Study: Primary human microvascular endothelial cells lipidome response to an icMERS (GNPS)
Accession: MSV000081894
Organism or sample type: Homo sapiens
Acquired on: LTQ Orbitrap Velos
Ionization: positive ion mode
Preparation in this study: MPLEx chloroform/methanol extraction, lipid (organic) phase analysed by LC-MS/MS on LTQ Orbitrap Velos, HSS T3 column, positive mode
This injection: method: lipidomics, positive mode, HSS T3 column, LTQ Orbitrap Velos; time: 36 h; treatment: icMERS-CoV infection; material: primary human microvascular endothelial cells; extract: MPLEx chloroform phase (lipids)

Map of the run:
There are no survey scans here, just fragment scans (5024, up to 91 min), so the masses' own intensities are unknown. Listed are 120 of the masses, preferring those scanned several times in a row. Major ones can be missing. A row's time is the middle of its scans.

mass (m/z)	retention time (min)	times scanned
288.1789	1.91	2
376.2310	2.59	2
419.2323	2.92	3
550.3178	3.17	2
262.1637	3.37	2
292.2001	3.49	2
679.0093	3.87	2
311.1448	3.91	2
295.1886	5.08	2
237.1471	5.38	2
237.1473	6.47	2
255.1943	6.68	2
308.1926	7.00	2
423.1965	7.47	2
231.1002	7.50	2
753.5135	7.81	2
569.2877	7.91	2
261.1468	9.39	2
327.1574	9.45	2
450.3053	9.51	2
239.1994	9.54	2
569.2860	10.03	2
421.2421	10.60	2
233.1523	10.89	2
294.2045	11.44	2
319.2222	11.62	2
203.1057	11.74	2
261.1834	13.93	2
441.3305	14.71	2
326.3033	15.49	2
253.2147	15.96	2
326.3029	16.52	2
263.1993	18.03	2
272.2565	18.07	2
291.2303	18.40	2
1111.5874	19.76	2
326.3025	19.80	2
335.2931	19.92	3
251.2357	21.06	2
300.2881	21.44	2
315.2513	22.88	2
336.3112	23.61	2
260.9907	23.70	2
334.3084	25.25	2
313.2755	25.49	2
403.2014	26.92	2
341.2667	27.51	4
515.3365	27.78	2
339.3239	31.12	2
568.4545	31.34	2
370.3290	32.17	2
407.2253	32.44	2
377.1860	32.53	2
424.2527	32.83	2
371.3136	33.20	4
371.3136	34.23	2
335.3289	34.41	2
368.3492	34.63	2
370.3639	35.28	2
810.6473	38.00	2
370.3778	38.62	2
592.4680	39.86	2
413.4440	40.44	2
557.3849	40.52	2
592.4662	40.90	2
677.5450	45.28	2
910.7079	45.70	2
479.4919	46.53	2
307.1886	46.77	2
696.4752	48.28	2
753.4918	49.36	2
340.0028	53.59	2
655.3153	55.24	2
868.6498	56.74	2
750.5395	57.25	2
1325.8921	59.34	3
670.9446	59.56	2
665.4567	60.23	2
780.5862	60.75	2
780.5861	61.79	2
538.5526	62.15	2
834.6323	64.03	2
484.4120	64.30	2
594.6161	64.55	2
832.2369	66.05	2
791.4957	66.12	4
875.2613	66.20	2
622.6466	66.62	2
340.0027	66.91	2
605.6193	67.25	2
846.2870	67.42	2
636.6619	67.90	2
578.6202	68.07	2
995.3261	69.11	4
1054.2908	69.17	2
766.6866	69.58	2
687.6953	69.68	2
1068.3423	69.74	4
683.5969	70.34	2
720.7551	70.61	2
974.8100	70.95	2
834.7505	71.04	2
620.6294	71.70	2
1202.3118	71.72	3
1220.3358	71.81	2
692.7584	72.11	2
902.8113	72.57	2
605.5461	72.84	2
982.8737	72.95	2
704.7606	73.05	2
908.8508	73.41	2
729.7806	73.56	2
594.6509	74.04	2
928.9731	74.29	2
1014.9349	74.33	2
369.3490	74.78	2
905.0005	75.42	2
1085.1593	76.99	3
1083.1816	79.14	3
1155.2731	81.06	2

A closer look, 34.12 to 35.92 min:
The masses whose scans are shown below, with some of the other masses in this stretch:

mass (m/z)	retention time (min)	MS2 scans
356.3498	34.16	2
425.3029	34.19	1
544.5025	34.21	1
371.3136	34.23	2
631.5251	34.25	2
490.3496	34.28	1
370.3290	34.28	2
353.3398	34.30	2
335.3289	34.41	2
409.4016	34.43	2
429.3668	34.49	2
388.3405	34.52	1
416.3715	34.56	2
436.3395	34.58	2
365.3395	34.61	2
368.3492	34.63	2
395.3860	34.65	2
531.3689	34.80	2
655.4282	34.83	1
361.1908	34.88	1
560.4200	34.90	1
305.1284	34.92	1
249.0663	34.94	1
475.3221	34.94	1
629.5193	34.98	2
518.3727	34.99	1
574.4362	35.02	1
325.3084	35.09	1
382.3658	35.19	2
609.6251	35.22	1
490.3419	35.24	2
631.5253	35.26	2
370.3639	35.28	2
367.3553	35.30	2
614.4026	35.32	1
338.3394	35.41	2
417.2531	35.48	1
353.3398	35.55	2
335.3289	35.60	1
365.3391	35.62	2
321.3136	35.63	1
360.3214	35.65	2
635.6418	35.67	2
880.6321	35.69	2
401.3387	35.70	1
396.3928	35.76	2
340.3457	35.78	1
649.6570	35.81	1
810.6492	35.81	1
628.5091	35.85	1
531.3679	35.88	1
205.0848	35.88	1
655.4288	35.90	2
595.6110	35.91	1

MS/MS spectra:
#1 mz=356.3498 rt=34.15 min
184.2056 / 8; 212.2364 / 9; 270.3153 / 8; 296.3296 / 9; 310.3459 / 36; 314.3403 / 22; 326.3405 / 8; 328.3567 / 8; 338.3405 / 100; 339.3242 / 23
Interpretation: Tentative composition C22H46NO2+. Estimated probability 0.80.
Fragment ions: 339.3242: C22H43O2+; 338.3405: C22H44NO+; 328.3567: C21H46NO+; 326.3405: C21H44NO+; 314.3403: C20H44NO+; 310.3459: C21H44N+; 296.3296: C20H42N+; 270.3153: C18H40N+; 212.2364: C14H30N+; 184.2056: C12H26N+

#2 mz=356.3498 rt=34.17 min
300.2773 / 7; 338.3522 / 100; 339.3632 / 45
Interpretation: Tentative composition C22H46NO2+.

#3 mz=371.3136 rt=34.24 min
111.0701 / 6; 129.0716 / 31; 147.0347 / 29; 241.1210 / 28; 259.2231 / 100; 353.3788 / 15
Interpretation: The ion is C22H43O4+. A better scan would help confirm this. Much of the strong signal is not assigned to this ion.

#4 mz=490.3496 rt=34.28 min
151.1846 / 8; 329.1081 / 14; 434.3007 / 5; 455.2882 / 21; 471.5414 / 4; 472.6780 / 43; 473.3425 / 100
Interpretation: Tentative composition C29H48NO5+. A better scan would help confirm this. Much of the strong signal is not assigned to this ion.

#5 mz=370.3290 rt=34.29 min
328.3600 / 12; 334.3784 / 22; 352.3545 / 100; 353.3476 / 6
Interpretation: Tentative composition C22H44NO3+. Much of the strong signal is not assigned to this ion.

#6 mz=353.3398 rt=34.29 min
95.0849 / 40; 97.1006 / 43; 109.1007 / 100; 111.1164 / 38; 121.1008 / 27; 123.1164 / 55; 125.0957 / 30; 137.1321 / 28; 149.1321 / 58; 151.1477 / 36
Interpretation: C23H45O2+; most likely C23H44O2 as [M+H]+. No structure assigned. Estimated probability 0.91.
Fragment ions: 151.1477: C11H19+; 149.1321: C11H17+; 137.1321: C10H17+; 125.0957: C8H13O+; 123.1164: C9H15+; 121.1008: C9H13+; 111.1164: C8H15+; 109.1007: C8H13+; 97.1006: C7H13+; 95.0849: C7H11+

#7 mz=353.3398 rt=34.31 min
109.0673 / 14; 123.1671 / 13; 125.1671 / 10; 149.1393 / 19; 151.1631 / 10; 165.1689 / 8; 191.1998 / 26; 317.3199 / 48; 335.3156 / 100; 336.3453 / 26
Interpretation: The ion is C23H45O2+. A better scan would help confirm this. Much of the strong signal is not assigned to this ion.

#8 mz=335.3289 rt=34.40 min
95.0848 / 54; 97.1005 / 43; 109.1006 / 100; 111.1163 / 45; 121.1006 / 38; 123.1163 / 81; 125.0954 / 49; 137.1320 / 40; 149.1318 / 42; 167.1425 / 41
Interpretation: The ion is C23H43O+. Estimated probability 1.00.
Fragment ions: 167.1425: C11H19O+; 149.1318: C11H17+; 137.1320: C10H17+; 125.0954: C8H13O+; 123.1163: C9H15+; 121.1006: C9H13+; 111.1163: C8H15+; 109.1006: C8H13+; 97.1005: C7H13+; 95.0848: C7H11+

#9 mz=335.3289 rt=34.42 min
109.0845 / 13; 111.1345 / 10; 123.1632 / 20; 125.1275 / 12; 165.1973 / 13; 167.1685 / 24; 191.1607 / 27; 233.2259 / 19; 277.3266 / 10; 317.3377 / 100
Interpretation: The ion is C23H43O+. A better scan would help confirm this. Much of the strong signal is not assigned to this ion.

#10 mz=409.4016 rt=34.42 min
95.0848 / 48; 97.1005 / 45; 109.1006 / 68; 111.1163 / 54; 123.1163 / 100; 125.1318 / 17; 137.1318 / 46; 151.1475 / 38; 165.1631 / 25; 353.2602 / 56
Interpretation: C27H53O2+; most likely C27H52O2 as [M+H]+. No structure assigned. Estimated probability 0.93.
Fragment ions: 165.1631: C12H21+; 151.1475: C11H19+; 137.1318: C10H17+; 125.1318: C9H17+; 123.1163: C9H15+; 111.1163: C8H15+; 109.1006: C8H13+; 97.1005: C7H13+; 95.0848: C7H11+

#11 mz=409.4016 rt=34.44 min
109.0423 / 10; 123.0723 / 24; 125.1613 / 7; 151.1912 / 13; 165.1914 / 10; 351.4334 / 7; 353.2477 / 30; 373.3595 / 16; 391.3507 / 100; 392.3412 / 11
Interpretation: The ion is C27H53O2+. A better scan would help confirm this. Much of the strong signal is not assigned to this ion.

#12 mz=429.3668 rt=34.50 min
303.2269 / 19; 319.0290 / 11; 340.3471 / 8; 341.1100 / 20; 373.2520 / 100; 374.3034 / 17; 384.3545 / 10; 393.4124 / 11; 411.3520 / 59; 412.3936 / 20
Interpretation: Tentative composition C27H50NaO2+. Another ion of the same compound would help confirm this.

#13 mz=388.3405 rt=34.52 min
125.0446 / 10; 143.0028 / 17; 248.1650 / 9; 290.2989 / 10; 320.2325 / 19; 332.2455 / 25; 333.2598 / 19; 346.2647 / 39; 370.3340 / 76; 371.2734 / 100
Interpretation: Tentative composition C22H46NO4+.

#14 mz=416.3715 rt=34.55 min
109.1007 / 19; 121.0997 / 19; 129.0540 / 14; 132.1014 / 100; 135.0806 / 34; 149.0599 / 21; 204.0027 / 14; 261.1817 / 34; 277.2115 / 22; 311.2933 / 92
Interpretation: The ion is C24H50NO4+. Estimated probability 0.91.
Possible structures (probability): CCCCCCCCCCCCCCCCCC(=O)OCCN(CCO)CCO as [M+H]+, p=16%; Dilauroyl peroxide, CCCCCCCCCCCC(=O)OOC(=O)CCCCCCCCCCC as [M+NH4]+, p=4%; 10-oxo-10-tetradecoxydecanoic acid, CCCCCCCCCCCCCCOC(=O)CCCCCCCCC(=O)O as [M+NH4]+, p=3%; something else, p=77%
Fragment ions: 311.2933: C20H39O2+; 135.0806: C9H11O+; 132.1014: C6H14NO2+; 129.0540: C6H9O3+; 121.0997: C9H13+; 109.1007: C8H13+

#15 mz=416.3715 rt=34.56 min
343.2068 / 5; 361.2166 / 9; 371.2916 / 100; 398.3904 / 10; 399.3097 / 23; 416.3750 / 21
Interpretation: Tentative composition C24H50NO4+. A better scan would help confirm this. Much of the strong signal is not assigned to this ion.

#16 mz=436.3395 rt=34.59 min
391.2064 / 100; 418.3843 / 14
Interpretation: Tentative composition C26H46NO4+. A better scan would help confirm this. Much of the strong signal is not assigned to this ion.

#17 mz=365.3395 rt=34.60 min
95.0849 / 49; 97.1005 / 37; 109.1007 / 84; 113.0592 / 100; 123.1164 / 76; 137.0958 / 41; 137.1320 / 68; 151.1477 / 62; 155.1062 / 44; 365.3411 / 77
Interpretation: The ion is C24H45O2+. Estimated probability 0.96.
Fragment ions: 365.3411: C24H45O2+ (precursor); 155.1062: C9H15O2+; 151.1477: C11H19+; 137.1320: C10H17+; 137.0958: C9H13O+; 123.1164: C9H15+; 113.0592: C6H9O2+; 109.1007: C8H13+; 97.1005: C7H13+; 95.0849: C7H11+

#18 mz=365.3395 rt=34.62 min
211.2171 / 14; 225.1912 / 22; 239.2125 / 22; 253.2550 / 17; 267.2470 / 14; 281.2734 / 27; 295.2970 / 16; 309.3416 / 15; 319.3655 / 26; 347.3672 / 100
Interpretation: The ion is C24H45O2+. A better scan would help confirm this. Much of the strong signal is not assigned to this ion.

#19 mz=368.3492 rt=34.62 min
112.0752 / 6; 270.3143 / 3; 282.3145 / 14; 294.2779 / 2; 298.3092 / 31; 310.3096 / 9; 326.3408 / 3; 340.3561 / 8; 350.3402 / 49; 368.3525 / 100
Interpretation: C23H46NO2+ fits the precursor's mass; [M+H]+ of C23H45NO2. Structure not assigned.
Fragment ions: 368.3525: C23H46NO2+ (precursor); 350.3402: C23H44NO+; 340.3561: C22H46NO+; 326.3408: C21H44NO+; 310.3096: C20H40NO+; 298.3092: C19H40NO+; 294.2779: C19H36NO+; 282.3145: C19H40N+; 270.3143: C18H40N+; 112.0752: C6H10NO+

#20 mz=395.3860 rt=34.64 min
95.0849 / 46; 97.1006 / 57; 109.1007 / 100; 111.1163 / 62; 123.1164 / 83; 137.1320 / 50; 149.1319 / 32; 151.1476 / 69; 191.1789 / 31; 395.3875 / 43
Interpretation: C26H51O2+; most likely C26H50O2 as [M+H]+. No structure assigned. Estimated probability 0.81.
Fragment ions: 395.3875: C26H51O2+ (precursor); 191.1789: C14H23+; 151.1476: C11H19+; 149.1319: C11H17+; 137.1320: C10H17+; 123.1164: C9H15+; 111.1163: C8H15+; 109.1007: C8H13+; 97.1006: C7H13+; 95.0849: C7H11+

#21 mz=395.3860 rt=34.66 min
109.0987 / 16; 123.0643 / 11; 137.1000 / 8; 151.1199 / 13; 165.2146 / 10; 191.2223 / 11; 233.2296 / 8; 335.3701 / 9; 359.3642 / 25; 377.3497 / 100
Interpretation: The ion is C26H51O2+. A better scan would help confirm this. Much of the strong signal is not assigned to this ion.

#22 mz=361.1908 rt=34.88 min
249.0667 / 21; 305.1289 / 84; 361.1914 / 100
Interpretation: Tentative composition C21H30O3P+. Estimated probability 0.63. Likely class: Benzene and substituted derivatives.
Possible structures for C21H29O3P [M+H]+ (probability): CC(C)(C)c1ccc(OP(C)(=O)Oc2ccc(C(C)(C)C)cc2)cc1, p=13%; CC(C)(C)c1ccccc1OP(C)(=O)Oc1ccccc1C(C)(C)C (in silico), p=3%; something else, p=84%
Fragment ions: 361.1914: C21H30O3P+ (precursor); 305.1289: C17H22O3P+; 249.0667: C13H14O3P+

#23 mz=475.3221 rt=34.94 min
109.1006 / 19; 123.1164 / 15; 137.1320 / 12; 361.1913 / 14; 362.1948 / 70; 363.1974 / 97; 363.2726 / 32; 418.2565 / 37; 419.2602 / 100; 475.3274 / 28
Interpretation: Precursor loses C4H8 to 419.2602. Fragments with one fitting formula: 137.1320 C10H17+, 123.1164 C9H15+, 109.1006 C8H13+.

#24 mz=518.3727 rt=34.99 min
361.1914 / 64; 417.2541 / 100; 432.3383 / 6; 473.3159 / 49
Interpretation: Formula candidates: C31H53NO3P+, score 0.26. Precursor loses C2H7N to 473.3159.

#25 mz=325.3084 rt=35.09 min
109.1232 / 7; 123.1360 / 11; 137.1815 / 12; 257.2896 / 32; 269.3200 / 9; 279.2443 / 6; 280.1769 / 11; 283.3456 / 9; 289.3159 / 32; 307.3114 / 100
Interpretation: The ion is C21H41O2+. A better scan would help confirm this.

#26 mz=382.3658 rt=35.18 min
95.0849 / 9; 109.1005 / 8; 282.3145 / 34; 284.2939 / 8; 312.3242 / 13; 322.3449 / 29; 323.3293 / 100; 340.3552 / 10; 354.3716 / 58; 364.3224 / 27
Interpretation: C24H48NO2+; most likely C24H47NO2 as [M+H]+. No structure assigned. Estimated probability 0.76.
Fragment ions: 354.3716: C23H48NO+; 340.3552: C22H46NO+; 323.3293: C22H43O+; 322.3449: C22H44N+; 312.3242: C20H42NO+; 284.2939: C18H38NO+; 282.3145: C19H40N+; 109.1005: C8H13+; 95.0849: C7H11+

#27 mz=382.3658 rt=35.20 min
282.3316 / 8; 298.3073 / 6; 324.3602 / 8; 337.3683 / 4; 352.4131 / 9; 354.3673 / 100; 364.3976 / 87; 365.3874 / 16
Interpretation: The ion is C24H48NO2+. A better scan would help confirm this.

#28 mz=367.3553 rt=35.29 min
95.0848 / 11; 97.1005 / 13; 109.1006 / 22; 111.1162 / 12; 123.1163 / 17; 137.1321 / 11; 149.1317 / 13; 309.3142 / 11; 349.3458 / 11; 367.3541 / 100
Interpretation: C24H47O2+; most likely C24H46O2 as [M+H]+. No structure assigned. Estimated probability 0.93.
Fragment ions: 367.3541: C24H47O2+ (precursor); 349.3458: C24H45O+; 309.3142: C21H41O+; 149.1317: C11H17+; 137.1321: C10H17+; 123.1163: C9H15+; 111.1162: C8H15+; 109.1006: C8H13+; 97.1005: C7H13+; 95.0848: C7H11+

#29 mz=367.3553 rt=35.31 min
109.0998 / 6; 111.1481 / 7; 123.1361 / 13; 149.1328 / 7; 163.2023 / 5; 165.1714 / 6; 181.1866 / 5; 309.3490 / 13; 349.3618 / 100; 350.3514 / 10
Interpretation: Tentative composition C24H47O2+. Much of the strong signal is not assigned to this ion.

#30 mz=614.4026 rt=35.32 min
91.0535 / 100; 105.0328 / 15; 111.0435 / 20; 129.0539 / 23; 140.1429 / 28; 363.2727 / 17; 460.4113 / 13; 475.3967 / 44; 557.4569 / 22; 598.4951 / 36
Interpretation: Tentative composition C36H56NO7+. Estimated probability 0.68.
Fragment ions: 363.2727: C19H39O6+; 129.0539: C6H9O3+; 111.0435: C6H7O2+; 105.0328: C7H5O+; 91.0535: C7H7+

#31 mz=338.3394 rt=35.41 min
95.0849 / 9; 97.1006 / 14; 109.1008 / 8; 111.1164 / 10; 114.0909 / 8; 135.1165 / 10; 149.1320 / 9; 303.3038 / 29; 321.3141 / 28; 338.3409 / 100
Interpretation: [M+H]+ of FA 22:1 amide, C22H43NO; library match, given at the level the spectrum supports. (fatty acid amide).
Fragment ions: 338.3409: C22H44NO+ (precursor); 321.3141: C22H41O+; 303.3038: C22H39+; 149.1320: C11H17+; 135.1165: C10H15+; 114.0909: C6H12NO+; 111.1164: C8H15+; 109.1008: C8H13+; 97.1006: C7H13+

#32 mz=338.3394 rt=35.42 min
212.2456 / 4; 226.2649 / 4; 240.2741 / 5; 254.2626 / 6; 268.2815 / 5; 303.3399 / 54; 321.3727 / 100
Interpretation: The ion is C22H44NO+. A better scan would help confirm this. Much of the strong signal is not assigned to this ion.

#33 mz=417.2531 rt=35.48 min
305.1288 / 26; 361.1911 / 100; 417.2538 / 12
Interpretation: C25H38O3P+; most likely C25H37O3P as [M+H]+. No structure assigned. Estimated probability 0.84. Likely class: Benzene and substituted derivatives. A better scan would help confirm this.
Possible structures for C25H37O3P [M+H]+ (probability): CC(C)(C)c1ccc(OP(C)(=O)Oc2ccc(C(C)(C)C)cc2C(C)(C)C)cc1 (in silico), p=6%; Cc1ccc(OP(O)Oc2ccc(C(C)(C)C)cc2C(C)(C)C)c(C(C)(C)C)c1, p=4%; Cc1cc(C(C)(C)C)ccc1OP(O)Oc1ccc(C(C)(C)C)cc1C(C)(C)C, p=3%; something else, p=87%
Fragment ions: 417.2538: C25H38O3P+ (precursor); 361.1911: C21H30O3P+; 305.1288: C17H22O3P+

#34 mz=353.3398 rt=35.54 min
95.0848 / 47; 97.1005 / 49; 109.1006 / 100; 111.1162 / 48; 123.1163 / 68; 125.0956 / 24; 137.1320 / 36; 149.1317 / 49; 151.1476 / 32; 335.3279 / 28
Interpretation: C23H45O2+; most likely C23H44O2 as [M+H]+. No structure assigned. Estimated probability 0.90.
Fragment ions: 335.3279: C23H43O+; 151.1476: C11H19+; 149.1317: C11H17+; 137.1320: C10H17+; 125.0956: C8H13O+; 123.1163: C9H15+; 111.1162: C8H15+; 109.1006: C8H13+; 97.1005: C7H13+; 95.0848: C7H11+

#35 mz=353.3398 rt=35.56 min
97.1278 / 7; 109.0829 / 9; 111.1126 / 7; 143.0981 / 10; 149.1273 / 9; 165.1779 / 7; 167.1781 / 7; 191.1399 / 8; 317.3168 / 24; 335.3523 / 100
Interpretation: The ion is C23H45O2+. A better scan would help confirm this. Much of the strong signal is not assigned to this ion.

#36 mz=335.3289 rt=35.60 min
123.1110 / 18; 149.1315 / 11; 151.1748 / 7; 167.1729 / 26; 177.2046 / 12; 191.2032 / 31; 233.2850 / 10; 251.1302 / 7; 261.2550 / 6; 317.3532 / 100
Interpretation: The ion is C23H43O+. A better scan would help confirm this. Much of the strong signal is not assigned to this ion.

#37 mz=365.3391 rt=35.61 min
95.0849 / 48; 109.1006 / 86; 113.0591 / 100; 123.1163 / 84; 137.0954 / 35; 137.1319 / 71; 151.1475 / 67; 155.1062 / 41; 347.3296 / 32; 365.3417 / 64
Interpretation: The ion is C24H45O2+. Estimated probability 0.96.
Fragment ions: 365.3417: C24H45O2+ (precursor); 347.3296: C24H43O+; 155.1062: C9H15O2+; 151.1475: C11H19+; 137.1319: C10H17+; 137.0954: C9H13O+; 123.1163: C9H15+; 113.0591: C6H9O2+; 109.1006: C8H13+; 95.0849: C7H11+

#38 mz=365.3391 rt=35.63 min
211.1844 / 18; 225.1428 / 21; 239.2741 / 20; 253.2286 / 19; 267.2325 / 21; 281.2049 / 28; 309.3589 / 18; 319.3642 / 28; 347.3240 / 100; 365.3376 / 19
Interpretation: The ion is C24H45O2+. A better scan would help confirm this.

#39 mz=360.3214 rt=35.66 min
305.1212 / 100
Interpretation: The ion is C22H43NNaO+. Another ion of the same compound would help confirm this. Much of the strong signal is not assigned to this ion.

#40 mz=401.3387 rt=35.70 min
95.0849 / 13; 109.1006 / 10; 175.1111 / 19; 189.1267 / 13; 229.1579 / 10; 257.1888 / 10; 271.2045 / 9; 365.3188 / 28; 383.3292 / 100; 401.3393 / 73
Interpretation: The ion is C27H45O2+. Estimated probability 0.99. Likely class: Steroids and steroid derivatives.
Fragment ions: 401.3393: C27H45O2+ (precursor); 383.3292: C27H43O+; 365.3188: C27H41+; 271.2045: C19H27O+; 257.1888: C18H25O+; 229.1579: C16H21O+; 189.1267: C13H17O+; 175.1111: C12H15O+; 109.1006: C8H13+; 95.0849: C7H11+

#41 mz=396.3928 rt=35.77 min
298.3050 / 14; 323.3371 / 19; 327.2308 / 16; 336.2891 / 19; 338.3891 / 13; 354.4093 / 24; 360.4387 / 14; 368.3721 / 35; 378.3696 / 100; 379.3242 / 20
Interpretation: No annotation.

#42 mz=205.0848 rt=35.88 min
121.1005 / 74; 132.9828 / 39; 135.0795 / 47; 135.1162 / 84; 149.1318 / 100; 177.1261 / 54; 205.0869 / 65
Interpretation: The ion is C12H13O3+. A better scan would help confirm this.

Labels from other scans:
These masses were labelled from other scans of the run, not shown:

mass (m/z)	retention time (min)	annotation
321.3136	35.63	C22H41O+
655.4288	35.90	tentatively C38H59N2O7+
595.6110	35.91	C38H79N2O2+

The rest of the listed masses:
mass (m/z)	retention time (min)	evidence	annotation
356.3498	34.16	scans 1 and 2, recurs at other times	tentatively C22H46NO2+ (perhaps background, or a peak's tail)
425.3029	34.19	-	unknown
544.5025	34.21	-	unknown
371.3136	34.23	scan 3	probably C22H43O4+ (the spectrum may be mixed)
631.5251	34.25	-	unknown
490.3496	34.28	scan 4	tentatively C29H48NO5+ (the spectrum may be mixed)
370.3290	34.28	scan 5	tentatively C22H44NO3+ (the spectrum may be mixed)
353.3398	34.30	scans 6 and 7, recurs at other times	probably C23H44O2 [M+H]+ (perhaps background, or a peak's tail)
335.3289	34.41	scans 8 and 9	C23H43O+
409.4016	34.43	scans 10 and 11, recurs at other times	probably C27H52O2 [M+H]+ (perhaps background, or a peak's tail)
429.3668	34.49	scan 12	tentatively C27H50NaO2+
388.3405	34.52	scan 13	tentatively C22H46NO4+
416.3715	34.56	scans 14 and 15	C24H50NO4+
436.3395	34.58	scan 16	tentatively C26H46NO4+ (the spectrum may be mixed)
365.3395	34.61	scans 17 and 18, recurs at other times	C24H45O2+ (perhaps background, or a peak's tail)
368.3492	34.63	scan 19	probably C23H45NO2 [M+H]+
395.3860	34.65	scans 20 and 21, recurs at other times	probably C26H50O2 [M+H]+ (perhaps background, or a peak's tail)
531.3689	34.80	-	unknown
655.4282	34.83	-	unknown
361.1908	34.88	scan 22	tentatively C21H30O3P+
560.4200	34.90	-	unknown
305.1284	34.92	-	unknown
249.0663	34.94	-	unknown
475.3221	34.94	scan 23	unknown
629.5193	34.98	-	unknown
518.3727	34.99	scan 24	unknown
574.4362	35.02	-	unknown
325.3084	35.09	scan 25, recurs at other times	probably C21H41O2+ (perhaps background, or a peak's tail)
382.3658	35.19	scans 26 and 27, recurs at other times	probably C24H47NO2 [M+H]+ (perhaps background, or a peak's tail)
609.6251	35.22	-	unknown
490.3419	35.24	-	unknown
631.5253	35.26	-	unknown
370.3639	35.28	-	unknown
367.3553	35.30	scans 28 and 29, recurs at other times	probably C24H46O2 [M+H]+ (perhaps background, or a peak's tail)
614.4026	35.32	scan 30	tentatively C36H56NO7+
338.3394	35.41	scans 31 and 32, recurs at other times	putatively FA 22:1 amide, C22H43NO [M+H]+, usually a lab contaminant (perhaps background, or a peak's tail)
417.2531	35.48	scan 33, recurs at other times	probably C25H37O3P [M+H]+ (perhaps background, or a peak's tail)
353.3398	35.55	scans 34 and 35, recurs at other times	probably C23H44O2 [M+H]+ (perhaps background, or a peak's tail)
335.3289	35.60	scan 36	probably C23H43O+ (the spectrum may be mixed)
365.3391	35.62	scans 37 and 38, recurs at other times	C24H45O2+ (perhaps background, or a peak's tail)
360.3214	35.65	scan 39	probably C22H43NNaO+ (the spectrum may be mixed)
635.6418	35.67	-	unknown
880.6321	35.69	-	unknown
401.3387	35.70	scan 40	C27H45O2+
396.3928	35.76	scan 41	unknown
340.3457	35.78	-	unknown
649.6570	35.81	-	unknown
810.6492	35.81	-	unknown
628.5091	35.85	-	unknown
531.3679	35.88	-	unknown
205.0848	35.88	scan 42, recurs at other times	probably C12H13O3+ (perhaps background, or a peak's tail)